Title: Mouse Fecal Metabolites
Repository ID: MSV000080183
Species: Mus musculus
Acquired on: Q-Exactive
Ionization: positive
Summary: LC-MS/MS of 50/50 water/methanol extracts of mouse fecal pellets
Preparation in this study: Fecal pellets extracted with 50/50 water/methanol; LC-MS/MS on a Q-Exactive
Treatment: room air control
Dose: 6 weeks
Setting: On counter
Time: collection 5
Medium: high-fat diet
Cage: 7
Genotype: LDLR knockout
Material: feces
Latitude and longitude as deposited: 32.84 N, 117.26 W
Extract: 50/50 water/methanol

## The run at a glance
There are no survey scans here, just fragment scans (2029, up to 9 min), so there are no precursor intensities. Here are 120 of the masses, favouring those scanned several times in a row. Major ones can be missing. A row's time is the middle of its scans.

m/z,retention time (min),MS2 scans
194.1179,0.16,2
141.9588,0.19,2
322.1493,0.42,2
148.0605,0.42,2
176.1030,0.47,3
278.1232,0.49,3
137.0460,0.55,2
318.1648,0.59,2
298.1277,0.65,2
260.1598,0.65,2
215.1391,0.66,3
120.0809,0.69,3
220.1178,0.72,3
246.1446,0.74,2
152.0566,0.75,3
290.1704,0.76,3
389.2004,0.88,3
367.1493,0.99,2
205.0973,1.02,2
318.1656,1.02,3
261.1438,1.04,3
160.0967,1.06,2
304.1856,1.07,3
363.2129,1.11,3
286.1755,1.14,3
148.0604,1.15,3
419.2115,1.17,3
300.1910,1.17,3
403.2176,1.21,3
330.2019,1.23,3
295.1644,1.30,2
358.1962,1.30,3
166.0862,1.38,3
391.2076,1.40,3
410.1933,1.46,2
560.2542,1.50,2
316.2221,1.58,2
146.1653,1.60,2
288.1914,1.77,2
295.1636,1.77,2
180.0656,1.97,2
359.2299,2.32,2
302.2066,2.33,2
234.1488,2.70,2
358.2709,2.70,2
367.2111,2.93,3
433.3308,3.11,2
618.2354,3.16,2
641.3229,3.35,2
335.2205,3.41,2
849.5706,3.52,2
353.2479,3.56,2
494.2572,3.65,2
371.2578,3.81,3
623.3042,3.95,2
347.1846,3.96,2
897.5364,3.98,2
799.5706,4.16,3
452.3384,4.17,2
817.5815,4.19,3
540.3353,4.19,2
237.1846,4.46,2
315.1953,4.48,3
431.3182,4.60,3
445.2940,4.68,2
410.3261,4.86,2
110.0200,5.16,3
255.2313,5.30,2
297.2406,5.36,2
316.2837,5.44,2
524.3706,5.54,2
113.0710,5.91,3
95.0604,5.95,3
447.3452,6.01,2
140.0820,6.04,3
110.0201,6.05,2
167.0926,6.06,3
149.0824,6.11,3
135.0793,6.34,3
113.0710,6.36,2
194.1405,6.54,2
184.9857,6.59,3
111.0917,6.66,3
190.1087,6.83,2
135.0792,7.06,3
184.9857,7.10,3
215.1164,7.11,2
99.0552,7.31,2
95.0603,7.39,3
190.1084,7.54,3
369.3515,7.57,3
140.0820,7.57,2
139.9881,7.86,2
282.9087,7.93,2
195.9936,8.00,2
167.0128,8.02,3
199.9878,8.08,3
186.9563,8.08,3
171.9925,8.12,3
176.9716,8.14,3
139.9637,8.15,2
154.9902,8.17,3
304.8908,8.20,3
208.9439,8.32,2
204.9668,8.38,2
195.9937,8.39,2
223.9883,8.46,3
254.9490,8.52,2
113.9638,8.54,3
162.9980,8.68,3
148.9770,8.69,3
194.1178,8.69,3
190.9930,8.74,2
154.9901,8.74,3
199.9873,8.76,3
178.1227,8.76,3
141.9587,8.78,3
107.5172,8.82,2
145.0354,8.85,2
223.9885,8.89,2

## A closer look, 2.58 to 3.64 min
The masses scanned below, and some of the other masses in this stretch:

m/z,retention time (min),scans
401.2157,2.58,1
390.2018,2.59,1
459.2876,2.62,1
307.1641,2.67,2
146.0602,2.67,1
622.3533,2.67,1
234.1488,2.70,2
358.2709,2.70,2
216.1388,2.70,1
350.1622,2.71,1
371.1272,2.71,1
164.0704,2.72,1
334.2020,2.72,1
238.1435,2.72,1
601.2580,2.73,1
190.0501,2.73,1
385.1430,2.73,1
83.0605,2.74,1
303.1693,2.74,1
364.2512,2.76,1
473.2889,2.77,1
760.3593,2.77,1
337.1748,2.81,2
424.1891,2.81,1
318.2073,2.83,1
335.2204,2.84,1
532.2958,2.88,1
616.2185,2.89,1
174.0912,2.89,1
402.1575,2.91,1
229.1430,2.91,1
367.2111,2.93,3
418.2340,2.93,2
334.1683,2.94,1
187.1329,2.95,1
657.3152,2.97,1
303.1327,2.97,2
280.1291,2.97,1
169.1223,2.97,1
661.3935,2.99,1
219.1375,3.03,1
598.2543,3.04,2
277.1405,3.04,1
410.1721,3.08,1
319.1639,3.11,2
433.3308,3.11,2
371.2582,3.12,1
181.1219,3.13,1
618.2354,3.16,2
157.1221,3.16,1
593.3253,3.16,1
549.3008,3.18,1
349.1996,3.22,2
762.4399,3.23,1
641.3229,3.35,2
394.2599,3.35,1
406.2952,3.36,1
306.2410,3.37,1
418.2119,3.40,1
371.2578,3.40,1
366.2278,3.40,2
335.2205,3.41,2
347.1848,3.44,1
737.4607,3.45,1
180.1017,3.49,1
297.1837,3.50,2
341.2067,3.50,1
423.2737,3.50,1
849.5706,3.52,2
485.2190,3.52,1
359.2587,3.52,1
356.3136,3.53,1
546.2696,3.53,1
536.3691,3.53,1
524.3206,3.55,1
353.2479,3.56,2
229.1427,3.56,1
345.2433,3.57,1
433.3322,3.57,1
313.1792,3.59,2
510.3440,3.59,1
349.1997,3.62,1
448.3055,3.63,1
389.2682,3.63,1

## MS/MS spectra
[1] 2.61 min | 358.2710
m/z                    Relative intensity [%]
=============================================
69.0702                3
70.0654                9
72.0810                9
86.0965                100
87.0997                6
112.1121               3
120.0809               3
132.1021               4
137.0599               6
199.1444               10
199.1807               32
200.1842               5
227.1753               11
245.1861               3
Ion C18H36N3O4+, likely [M+H]+ of C18H35N3O4; structure open. Confidence 0.96.
Peaks: m/z 70.0654 C4H8N+; m/z 72.0810 C4H10N+; m/z 86.0965 C5H12N+; m/z 137.0599 C8H9O2+; m/z 199.1444 C10H19N2O2+; m/z 199.1807 C11H23N2O+; m/z 227.1753 C12H23N2O2+
Ranked candidates for C18H35N3O4 [M+H]+: Leu-leu-leu, CC(C)CC(N)C(=O)NC(CC(C)C)C(=O)NC(CC(C)C)C(=O)O 0.15; Ile-Ile-Ile, CCC(C)C(N)C(=O)NC(C(=O)NC(C(=O)O)C(C)CC)C(C)CC 0.04; something else 0.81

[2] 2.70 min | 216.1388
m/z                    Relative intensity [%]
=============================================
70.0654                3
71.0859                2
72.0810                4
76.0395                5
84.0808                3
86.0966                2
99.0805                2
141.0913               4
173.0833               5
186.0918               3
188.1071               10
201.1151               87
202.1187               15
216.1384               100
Ion C14H18NO+, likely [M+H]+ of C14H17NO; structure open. Confidence 0.88.
Peaks: m/z 72.0810 C4H10N+; m/z 188.1071 C12H14NO+ (C2H4 lost); m/z 201.1151 C13H15NO+•; m/z 216.1384 precursor
Ranked candidates for C14H17NO [M+H]+: 6-methoxy-4a-methyl-1,2,3,4-tetrahydrocarbazole, COc1ccc2c(c1)C1(C)CCCCC1=N2 0.06; 7-methoxy-9-methyl-1,2,3,4-tetrahydrocarbazole, COc1ccc2c3c(n(C)c2c1)CCCC3 0.05; 8-methoxy-5-methyl-2,3,4,9-tetrahydro-1H-carbazole, COc1ccc(C)c2c3c([nH]c12)CCCC3 0.05; COc1cc2c3c(c1)c(C)c(C)n3CCC2 0.04; 8-methoxy-9-methyl-1,2,3,4-tetrahydrocarbazole, COc1cccc2c3c(n(C)c12)CCCC3 0.04; something else 0.76

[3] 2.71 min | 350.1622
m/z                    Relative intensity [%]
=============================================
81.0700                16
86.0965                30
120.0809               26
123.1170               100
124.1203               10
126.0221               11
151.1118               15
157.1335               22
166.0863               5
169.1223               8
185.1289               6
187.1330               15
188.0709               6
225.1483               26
Ranked ion formulas (unconfirmed): C17H25N3O3P+ 0.60. Top candidate: [M+H]+ of C17H24N3O3P. Under C17H25N3O3P+: assigned product ions: 123.1170 C9H15+, 120.0809 C8H10N+, 86.0965 C5H12N+, 81.0700 C6H9+.

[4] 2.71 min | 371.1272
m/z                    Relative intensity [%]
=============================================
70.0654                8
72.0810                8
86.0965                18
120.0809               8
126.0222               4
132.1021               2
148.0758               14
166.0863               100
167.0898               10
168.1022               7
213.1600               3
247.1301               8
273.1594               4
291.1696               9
By mass alone: 120.0809 C8H10N+, 86.0965 C5H12N+, 72.0810 C4H10N+, 70.0654 C4H8N+. Ranked ion formulas (unconfirmed): C16H23N2O6S+ 0.12.

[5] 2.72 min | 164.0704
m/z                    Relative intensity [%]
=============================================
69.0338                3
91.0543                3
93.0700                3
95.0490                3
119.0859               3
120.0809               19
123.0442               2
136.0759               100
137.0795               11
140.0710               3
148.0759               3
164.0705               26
Tentatively Tyrosine, NC(Cc1ccc(O)cc1)C(=O)O or a related isomer (C9H11NO3, [M+H-H2O]+). Confidence 0.57.
Peaks: m/z 120.0809 C8H10N+ (CO2 lost); m/z 136.0759 C8H10NO+ (CO lost); m/z 164.0705 precursor
Ranked candidates for C9H11NO3 [M+H-H2O]+: Tyrosine, NC(Cc1ccc(O)cc1)C(=O)O 0.07; 3-Hydroxyphenylalanine, NC(Cc1cccc(O)c1)C(=O)O 0.03; something else 0.90

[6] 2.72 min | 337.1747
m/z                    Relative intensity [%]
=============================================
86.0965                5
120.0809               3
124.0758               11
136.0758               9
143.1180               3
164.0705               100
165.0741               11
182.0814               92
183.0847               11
Ion C17H25N2O5+, likely [M+H]+ of C17H24N2O5; structure open. A better scan would help confirm this. Confidence 0.79.
Peaks: m/z 86.0965 C5H12N+; m/z 124.0758 C7H10NO+; m/z 136.0758 C8H10NO+; m/z 164.0705 C9H10NO2+; m/z 182.0814 C9H12NO3+

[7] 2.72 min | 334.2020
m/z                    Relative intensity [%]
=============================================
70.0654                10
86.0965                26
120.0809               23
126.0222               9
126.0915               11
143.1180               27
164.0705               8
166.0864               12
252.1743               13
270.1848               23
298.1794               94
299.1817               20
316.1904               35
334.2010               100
Best ion formula, uncertain: C19H28NO4+. A better scan would help confirm this. Confidence 0.72.
Peaks: m/z 70.0654 C4H8N+; m/z 86.0965 C5H12N+; m/z 120.0809 C8H10N+; m/z 126.0915 C7H12NO+; m/z 164.0705 C9H10NO2+; m/z 166.0864 C9H12NO2+; m/z 252.1743 C18H22N+; m/z 270.1848 C18H24NO+ (CH2O2 + H2O lost); m/z 298.1794 C19H24NO2+ (2 H2O lost); m/z 316.1904 C19H26NO3+ (H2O lost); m/z 334.2010 precursor

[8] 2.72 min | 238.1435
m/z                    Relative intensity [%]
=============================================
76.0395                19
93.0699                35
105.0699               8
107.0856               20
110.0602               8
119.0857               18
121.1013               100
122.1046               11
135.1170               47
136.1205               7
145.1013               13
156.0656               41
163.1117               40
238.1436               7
Composition C13H20NO3+; not identified further. Confidence 0.99. Class: Carboxylic acids and derivatives.
Peaks: m/z 76.0395 C2H6NO2+; m/z 93.0699 C7H9+; m/z 105.0699 C8H9+; m/z 107.0856 C8H11+; m/z 110.0602 C6H8NO+; m/z 119.0857 C9H11+; m/z 121.1013 C9H13+; m/z 135.1170 C10H15+; m/z 145.1013 C11H13+ (C2H7NO3 lost); m/z 156.0656 C7H10NO3+ (C6H10 lost); m/z 163.1117 C11H15O+ (C2H5NO2 lost); m/z 238.1436 precursor

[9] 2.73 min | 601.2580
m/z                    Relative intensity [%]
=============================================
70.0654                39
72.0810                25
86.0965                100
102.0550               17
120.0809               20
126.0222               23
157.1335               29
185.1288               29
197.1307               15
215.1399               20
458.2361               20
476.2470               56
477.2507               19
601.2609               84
By mass alone: 120.0809 C8H10N+, 102.0550 C4H8NO2+, 86.0965 C5H12N+, 72.0810 C4H10N+, 70.0654 C4H8N+. Ranked ion formulas (unconfirmed): C31H41N2O8S+ 0.08.

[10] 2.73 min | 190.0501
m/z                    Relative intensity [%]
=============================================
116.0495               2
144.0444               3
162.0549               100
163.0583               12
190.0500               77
[M+H]+ of C10H7NO3, probably Kynurenic acid, O=C(O)c1cc(=O)c2ccccc2[nH]1. Confidence 0.79. Class: Quinolines and derivatives.
Peaks: m/z 162.0549 C9H8NO2+ (CO lost); m/z 190.0500 precursor
Ranked candidates for C10H7NO3 [M+H]+: Kynurenic acid, O=C(O)c1cc(=O)c2ccccc2[nH]1 0.79; 8-hydroxy-2-quinolinecarboxylic acid, O=C(O)c1ccc2cccc(O)c2n1 0.05; something else 0.16

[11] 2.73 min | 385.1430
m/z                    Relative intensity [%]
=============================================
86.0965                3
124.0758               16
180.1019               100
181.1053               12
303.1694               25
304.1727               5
Ranked ion formulas (unconfirmed): C17H25N2O6S+ 0.17.

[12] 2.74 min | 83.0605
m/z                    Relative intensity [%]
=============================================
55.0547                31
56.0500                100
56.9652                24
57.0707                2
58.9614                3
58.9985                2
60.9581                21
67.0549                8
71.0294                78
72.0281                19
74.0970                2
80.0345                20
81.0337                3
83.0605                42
Composition C4H7N2+; not identified further. A better scan would help confirm this.

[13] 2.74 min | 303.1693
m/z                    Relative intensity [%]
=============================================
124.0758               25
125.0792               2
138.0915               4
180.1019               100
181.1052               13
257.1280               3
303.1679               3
Best ion formula, uncertain: C17H23N2O3+. Confidence 0.53.
Peaks: m/z 124.0758 C7H10NO+; m/z 180.1019 C10H14NO2+; m/z 303.1679 precursor

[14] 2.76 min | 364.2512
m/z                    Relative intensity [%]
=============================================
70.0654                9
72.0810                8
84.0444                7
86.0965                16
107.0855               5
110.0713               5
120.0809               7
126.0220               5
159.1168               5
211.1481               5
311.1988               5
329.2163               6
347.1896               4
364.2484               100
Best ion formula, uncertain: C21H34NO4+. Another ion of the same compound would help confirm this. Confidence 0.61.
Peaks: m/z 107.0855 C8H11+; m/z 159.1168 C12H15+; m/z 311.1988 C21H27O2+ (2 H2O + NH3 lost); m/z 364.2484 precursor

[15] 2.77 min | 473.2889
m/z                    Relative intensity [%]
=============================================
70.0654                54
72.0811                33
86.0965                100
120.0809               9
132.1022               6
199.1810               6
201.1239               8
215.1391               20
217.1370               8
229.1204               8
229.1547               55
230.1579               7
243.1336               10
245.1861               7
By mass alone: 120.0809 C8H10N+, 86.0965 C5H12N+, 72.0811 C4H10N+, 70.0654 C4H8N+.

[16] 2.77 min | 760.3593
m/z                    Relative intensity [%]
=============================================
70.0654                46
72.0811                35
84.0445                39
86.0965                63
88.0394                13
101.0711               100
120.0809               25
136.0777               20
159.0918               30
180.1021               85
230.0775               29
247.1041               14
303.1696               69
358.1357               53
By mass alone: 120.0809 C8H10N+, 101.0711 C4H9N2O+, 88.0394 C3H6NO2+, 86.0965 C5H12N+, 84.0445 C4H6NO+, 72.0811 C4H10N+, 70.0654 C4H8N+.

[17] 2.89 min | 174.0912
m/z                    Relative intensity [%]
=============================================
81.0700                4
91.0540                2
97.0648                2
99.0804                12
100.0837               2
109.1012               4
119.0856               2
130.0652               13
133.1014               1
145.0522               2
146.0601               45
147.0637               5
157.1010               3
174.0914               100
Composition C11H12NO+; not identified further. Confidence 1.00.
Peaks: m/z 81.0700 C6H9+ (C5H3NO lost); m/z 91.0540 C7H7+ (C4H5NO lost); m/z 97.0648 C6H9O+ (C5H3N lost); m/z 119.0856 C9H11+ (C2HNO lost); m/z 130.0652 C9H8N+ (C2H4O lost); m/z 146.0601 C9H8NO+ (C2H4 lost); m/z 174.0914 precursor

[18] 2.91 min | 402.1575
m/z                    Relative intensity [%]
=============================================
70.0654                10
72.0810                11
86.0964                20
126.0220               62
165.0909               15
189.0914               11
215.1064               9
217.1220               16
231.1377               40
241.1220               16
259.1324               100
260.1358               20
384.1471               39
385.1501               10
Ion C18H28NO7S+, likely [M+H]+ of C18H27NO7S; structure open. Confidence 0.93.
Peaks: m/z 70.0654 C4H8N+; m/z 72.0810 C4H10N+; m/z 86.0964 C5H12N+; m/z 126.0220 C2H8NO3S+; m/z 165.0909 C10H13O2+; m/z 189.0914 C12H13O2+; m/z 215.1064 C14H15O2+; m/z 217.1220 C14H17O2+; m/z 231.1377 C15H19O2+; m/z 241.1220 C16H17O2+; m/z 259.1324 C16H19O3+; m/z 384.1471 C18H26NO6S+ (H2O lost)
Ranked candidates for C18H27NO7S [M+H]+: CC1=C(C)C(=O)C(CCC(C)(O)CCC(=O)NCCS(=O)(=O)O)=C(C)C1=O (in silico) 0.11; something else 0.89

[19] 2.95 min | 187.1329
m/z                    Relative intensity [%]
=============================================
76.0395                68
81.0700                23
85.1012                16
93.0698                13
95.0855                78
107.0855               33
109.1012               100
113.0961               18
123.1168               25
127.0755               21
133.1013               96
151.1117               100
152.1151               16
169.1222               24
Ion C10H19O3+, likely [M+H]+ of C10H18O3; structure open. Confidence 0.77.
Peaks: m/z 81.0700 C6H9+; m/z 85.1012 C6H13+; m/z 93.0698 C7H9+; m/z 95.0855 C7H11+ (C3H8O3 lost); m/z 107.0855 C8H11+; m/z 109.1012 C8H13+ (C2H6O3 lost); m/z 113.0961 C7H13O+ (C3H6O2 lost); m/z 123.1168 C9H15+ (CH2O2 + H2O lost); m/z 127.0755 C7H11O2+ (C3H8O lost); m/z 133.1013 C10H13+ (3 H2O lost); m/z 151.1117 C10H15O+ (2 H2O lost); m/z 169.1222 C10H17O2+ (H2O lost)

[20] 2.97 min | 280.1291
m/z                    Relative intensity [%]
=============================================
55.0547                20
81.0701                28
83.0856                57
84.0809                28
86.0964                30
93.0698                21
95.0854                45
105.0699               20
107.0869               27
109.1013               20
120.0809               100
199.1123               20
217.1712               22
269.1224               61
By mass alone: 120.0809 C8H10N+, 109.1013 C8H13+, 105.0699 C8H9+, 95.0854 C7H11+, 93.0698 C7H9+, 86.0964 C5H12N+, 84.0809 C5H10N+, 83.0856 C6H11+, 81.0701 C6H9+, 55.0547 C4H7+.

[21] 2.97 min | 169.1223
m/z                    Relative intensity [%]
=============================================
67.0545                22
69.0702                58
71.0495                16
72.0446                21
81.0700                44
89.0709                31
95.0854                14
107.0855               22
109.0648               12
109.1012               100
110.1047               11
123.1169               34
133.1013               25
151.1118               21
Elutes with scan 19, and together they fit one molecule, C10H18O3, as [M+H]+ there and [M+H-H2O]+ here. That would make the ion C10H17O2+.
Peaks: m/z 67.0545 C5H7+; m/z 69.0702 C5H9+; m/z 71.0495 C4H7O+ (C6H10O lost); m/z 81.0700 C6H9+ (C4H8O2 lost); m/z 95.0854 C7H11+ (C3H6O2 lost); m/z 107.0855 C8H11+ (C2H6O2 lost); m/z 109.0648 C7H9O+ (C3H8O lost); m/z 109.1012 C8H13+ (C2H4O2 lost); m/z 123.1169 C9H15+ (CH2O2 lost); m/z 133.1013 C10H13+ (2 H2O lost); m/z 151.1118 C10H15O+ (H2O lost)

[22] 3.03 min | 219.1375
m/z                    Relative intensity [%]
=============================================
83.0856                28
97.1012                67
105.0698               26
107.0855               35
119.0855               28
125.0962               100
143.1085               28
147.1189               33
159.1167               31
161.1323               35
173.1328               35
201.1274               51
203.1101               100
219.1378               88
Composition C14H19O2+; not identified further. Confidence 0.99.
Peaks: m/z 83.0856 C6H11+; m/z 97.1012 C7H13+; m/z 105.0698 C8H9+; m/z 107.0855 C8H11+; m/z 119.0855 C9H11+; m/z 125.0962 C8H13O+ (C6H6O lost); m/z 159.1167 C12H15+ (C2H4O2 lost); m/z 161.1323 C12H17+ (C2H2O2 lost); m/z 173.1328 C13H17+ (CH2O2 lost); m/z 201.1274 C14H17O+ (H2O lost); m/z 219.1378 precursor

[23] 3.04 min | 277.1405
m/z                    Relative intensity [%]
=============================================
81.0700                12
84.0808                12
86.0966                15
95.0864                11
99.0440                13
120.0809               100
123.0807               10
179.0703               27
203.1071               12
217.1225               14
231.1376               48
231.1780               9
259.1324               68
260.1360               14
By mass alone: 120.0809 C8H10N+, 95.0864 C7H11+, 86.0966 C5H12N+, 84.0808 C5H10N+, 81.0700 C6H9+.

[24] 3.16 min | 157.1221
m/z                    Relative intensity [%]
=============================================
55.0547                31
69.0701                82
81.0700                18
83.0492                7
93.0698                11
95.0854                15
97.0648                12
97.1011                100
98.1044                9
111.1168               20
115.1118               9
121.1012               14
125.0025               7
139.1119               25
Composition C9H17O2+; not identified further. Confidence 0.92.
Peaks: m/z 55.0547 C4H7+; m/z 69.0701 C5H9+ (C4H8O2 lost); m/z 81.0700 C6H9+ (C3H8O2 lost); m/z 83.0492 C5H7O+ (C4H10O lost); m/z 93.0698 C7H9+; m/z 95.0854 C7H11+ (C2H6O2 lost); m/z 97.0648 C6H9O+ (C3H8O lost); m/z 97.1011 C7H13+ (C2H4O2 lost); m/z 111.1168 C8H15+ (CH2O2 lost); m/z 115.1118 C7H15O+ (C2H2O lost); m/z 121.1012 C9H13+ (2 H2O lost); m/z 139.1119 C9H15O+ (H2O lost)

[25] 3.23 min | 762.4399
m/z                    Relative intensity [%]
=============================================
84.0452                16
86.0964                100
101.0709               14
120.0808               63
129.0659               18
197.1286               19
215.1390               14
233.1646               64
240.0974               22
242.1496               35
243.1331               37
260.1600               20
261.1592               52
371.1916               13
Ion C37H60N7O10+, likely [M+H]+ of C37H59N7O10; structure open. Confidence 0.94.
Peaks: m/z 84.0452 C4H6NO+; m/z 86.0964 C5H12N+; m/z 101.0709 C4H9N2O+; m/z 120.0808 C8H10N+; m/z 129.0659 C5H9N2O2+; m/z 197.1286 C10H17N2O2+; m/z 215.1390 C10H19N2O3+; m/z 233.1646 C14H21N2O+; m/z 242.1496 C11H20N3O3+; m/z 243.1331 C11H19N2O4+; m/z 261.1592 C15H21N2O2+

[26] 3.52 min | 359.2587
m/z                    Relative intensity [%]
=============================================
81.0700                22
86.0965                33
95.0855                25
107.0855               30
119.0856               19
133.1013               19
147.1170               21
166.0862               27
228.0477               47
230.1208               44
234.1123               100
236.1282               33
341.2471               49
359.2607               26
Mass differences fit H2O to 341.2471. By mass alone: 147.1170 C11H15+, 133.1013 C10H13+, 119.0856 C9H11+, 107.0855 C8H11+, 95.0855 C7H11+, 86.0965 C5H12N+, 81.0700 C6H9+.

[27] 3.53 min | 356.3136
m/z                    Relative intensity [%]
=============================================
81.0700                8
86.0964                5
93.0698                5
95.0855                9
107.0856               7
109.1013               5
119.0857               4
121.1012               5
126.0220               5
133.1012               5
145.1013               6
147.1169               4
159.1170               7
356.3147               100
Best ion formula, uncertain: C21H42NO3+. Confidence 0.61.
Peaks: m/z 81.0700 C6H9+; m/z 86.0964 C5H12N+; m/z 93.0698 C7H9+; m/z 95.0855 C7H11+; m/z 107.0856 C8H11+; m/z 109.1013 C8H13+; m/z 119.0857 C9H11+; m/z 121.1012 C9H13+; m/z 133.1012 C10H13+; m/z 145.1013 C11H13+; m/z 147.1169 C11H15+; m/z 159.1170 C12H15+; m/z 356.3147 precursor

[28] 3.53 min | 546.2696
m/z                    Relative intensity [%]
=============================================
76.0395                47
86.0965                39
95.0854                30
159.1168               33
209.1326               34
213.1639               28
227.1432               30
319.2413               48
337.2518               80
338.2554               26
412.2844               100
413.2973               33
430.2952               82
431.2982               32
Ion C26H44NO9S+, likely [M+H]+ of C26H43NO9S; structure open. Confidence 0.98. Class: Steroids and steroid derivatives.
Peaks: m/z 76.0395 C2H6NO2+; m/z 86.0965 C5H12N+; m/z 95.0854 C7H11+; m/z 159.1168 C12H15+; m/z 209.1326 C16H17+; m/z 213.1639 C16H21+; m/z 227.1432 C16H19O+; m/z 319.2413 C24H31+; m/z 337.2518 C24H33O+; m/z 412.2844 C23H40O6+•; m/z 430.2952 C23H44NO4S+
Ranked candidates for C26H43NO9S [M+H]+: CC(CCC(=O)NCC(=O)O)C1CCC2C3C(O)CC4CC(OS(=O)(=O)O)CCC4(C)C3CC(O)C12C 0.08; CC(CCC(=O)NCC(=O)O)C1CCC2C3C(OS(=O)(=O)O)CC4CC(O)CCC4(C)C3CC(O)C12C 0.04; something else 0.88

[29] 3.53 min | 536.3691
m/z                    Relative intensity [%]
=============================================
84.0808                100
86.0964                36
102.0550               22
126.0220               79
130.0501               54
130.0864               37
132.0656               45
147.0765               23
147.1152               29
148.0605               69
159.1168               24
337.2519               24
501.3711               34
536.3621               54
By mass alone: 159.1168 C12H15+, 132.0656 C5H10NO3+, 130.0501 C5H8NO3+, 102.0550 C4H8NO2+, 86.0964 C5H12N+, 84.0808 C5H10N+.

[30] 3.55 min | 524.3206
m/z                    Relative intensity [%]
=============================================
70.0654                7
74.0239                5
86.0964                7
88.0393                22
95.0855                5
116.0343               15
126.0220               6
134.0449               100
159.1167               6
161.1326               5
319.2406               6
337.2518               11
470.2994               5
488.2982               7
Ion C28H46NO8+, likely [M+H]+ of C28H45NO8; structure open. Confidence 0.93. Class: Steroids and steroid derivatives.
Peaks: m/z 70.0654 C4H8N+; m/z 74.0239 C2H4NO2+; m/z 86.0964 C5H12N+; m/z 88.0393 C3H6NO2+; m/z 95.0855 C7H11+; m/z 116.0343 C4H6NO3+; m/z 134.0449 C4H8NO4+; m/z 159.1167 C12H15+; m/z 161.1326 C12H17+; m/z 488.2982 C28H42NO6+ (2 H2O lost)

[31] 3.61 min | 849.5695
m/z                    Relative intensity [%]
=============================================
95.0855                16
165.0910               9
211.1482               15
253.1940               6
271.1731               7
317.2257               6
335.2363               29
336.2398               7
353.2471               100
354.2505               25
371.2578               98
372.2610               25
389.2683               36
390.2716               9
Composition C48H81O12+; not identified further. Confidence 1.00. Class: Steroids and steroid derivatives.
Peaks: m/z 95.0855 C7H11+; m/z 165.0910 C10H13O2+; m/z 211.1482 C16H19+; m/z 253.1940 C19H25+; m/z 317.2257 C24H29+; m/z 335.2363 C24H31O+; m/z 353.2471 C24H33O2+; m/z 371.2578 C24H35O3+; m/z 389.2683 C24H37O4+

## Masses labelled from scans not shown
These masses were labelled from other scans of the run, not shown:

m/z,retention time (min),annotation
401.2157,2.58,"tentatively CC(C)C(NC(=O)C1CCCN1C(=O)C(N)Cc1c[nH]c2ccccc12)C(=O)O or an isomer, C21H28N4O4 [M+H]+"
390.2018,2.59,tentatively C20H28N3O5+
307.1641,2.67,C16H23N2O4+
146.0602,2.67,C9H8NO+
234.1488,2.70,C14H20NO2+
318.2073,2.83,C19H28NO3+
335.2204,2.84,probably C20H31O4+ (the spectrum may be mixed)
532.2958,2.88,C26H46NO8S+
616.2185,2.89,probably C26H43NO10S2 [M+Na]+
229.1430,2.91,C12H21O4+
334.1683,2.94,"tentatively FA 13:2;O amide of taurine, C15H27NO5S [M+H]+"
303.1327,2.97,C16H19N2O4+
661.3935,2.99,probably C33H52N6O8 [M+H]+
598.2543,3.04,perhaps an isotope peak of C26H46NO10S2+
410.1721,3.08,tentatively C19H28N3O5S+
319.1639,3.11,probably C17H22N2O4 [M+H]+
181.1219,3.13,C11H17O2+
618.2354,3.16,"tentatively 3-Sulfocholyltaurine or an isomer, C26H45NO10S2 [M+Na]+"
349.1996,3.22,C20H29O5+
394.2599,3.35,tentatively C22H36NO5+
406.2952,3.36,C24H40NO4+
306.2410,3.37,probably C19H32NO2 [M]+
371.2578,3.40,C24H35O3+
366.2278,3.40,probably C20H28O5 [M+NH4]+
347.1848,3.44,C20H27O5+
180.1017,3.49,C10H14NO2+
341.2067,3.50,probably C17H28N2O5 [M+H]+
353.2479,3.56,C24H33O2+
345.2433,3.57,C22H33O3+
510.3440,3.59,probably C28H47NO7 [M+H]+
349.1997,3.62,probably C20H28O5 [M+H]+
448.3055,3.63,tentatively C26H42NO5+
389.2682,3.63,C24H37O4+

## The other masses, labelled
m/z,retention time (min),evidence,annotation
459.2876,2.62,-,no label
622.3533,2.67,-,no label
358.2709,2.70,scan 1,probably C18H35N3O4 [M+H]+
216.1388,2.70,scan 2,probably C14H17NO [M+H]+
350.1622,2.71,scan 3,no label
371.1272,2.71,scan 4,no label
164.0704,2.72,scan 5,"tentatively Tyrosine or an isomer, C9H11NO3 [M+H-H2O]+"
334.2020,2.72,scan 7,tentatively C19H28NO4+
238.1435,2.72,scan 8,C13H20NO3+
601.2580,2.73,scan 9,no label
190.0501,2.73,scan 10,"likely Kynurenic acid, C10H7NO3 [M+H]+"
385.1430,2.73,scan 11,no label
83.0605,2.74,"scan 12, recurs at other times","probably C4H7N2+ (perhaps background, or a peak's tail)"
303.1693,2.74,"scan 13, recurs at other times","tentatively C17H23N2O3+ (perhaps background, or a peak's tail)"
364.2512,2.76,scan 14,tentatively C21H34NO4+
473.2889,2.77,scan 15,no label
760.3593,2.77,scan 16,no label
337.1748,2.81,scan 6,probably C17H24N2O5 [M+H]+
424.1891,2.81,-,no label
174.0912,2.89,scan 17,C11H12NO+
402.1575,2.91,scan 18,probably C18H27NO7S [M+H]+
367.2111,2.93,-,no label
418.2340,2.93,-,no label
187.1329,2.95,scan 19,probably C10H18O3 [M+H]+
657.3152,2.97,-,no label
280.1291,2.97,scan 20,no label
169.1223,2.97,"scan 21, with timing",probably [M+H-H2O]+ of the molecule that gives 187.1329 (C10H18O3)
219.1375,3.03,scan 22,C14H19O2+
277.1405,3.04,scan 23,no label
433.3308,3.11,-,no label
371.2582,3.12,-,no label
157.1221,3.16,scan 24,C9H17O2+
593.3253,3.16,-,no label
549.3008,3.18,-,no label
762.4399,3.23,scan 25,probably C37H59N7O10 [M+H]+
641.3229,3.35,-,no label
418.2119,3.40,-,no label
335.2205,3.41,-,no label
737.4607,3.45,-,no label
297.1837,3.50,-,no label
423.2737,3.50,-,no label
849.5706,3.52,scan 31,C48H81O12+
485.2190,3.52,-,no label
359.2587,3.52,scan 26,no label
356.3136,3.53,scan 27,tentatively C21H42NO3+
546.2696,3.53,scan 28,probably C26H43NO9S [M+H]+
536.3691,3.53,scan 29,no label
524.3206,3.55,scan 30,probably C28H45NO8 [M+H]+
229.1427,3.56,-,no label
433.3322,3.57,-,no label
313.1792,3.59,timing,probably [M+H-2H2O]+ of the molecule that gives 349.1997 (C20H28O5)

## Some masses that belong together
- At 2.95 min, 2 masses probably come from one molecule, C10H18O3: 187.1329 [M+H]+ and 169.1223 [M+H-H2O]+.
- At 3.62 min, 2 masses probably come from one molecule, C20H28O5: 349.1997 [M+H]+ and 313.1792 [M+H-2H2O]+.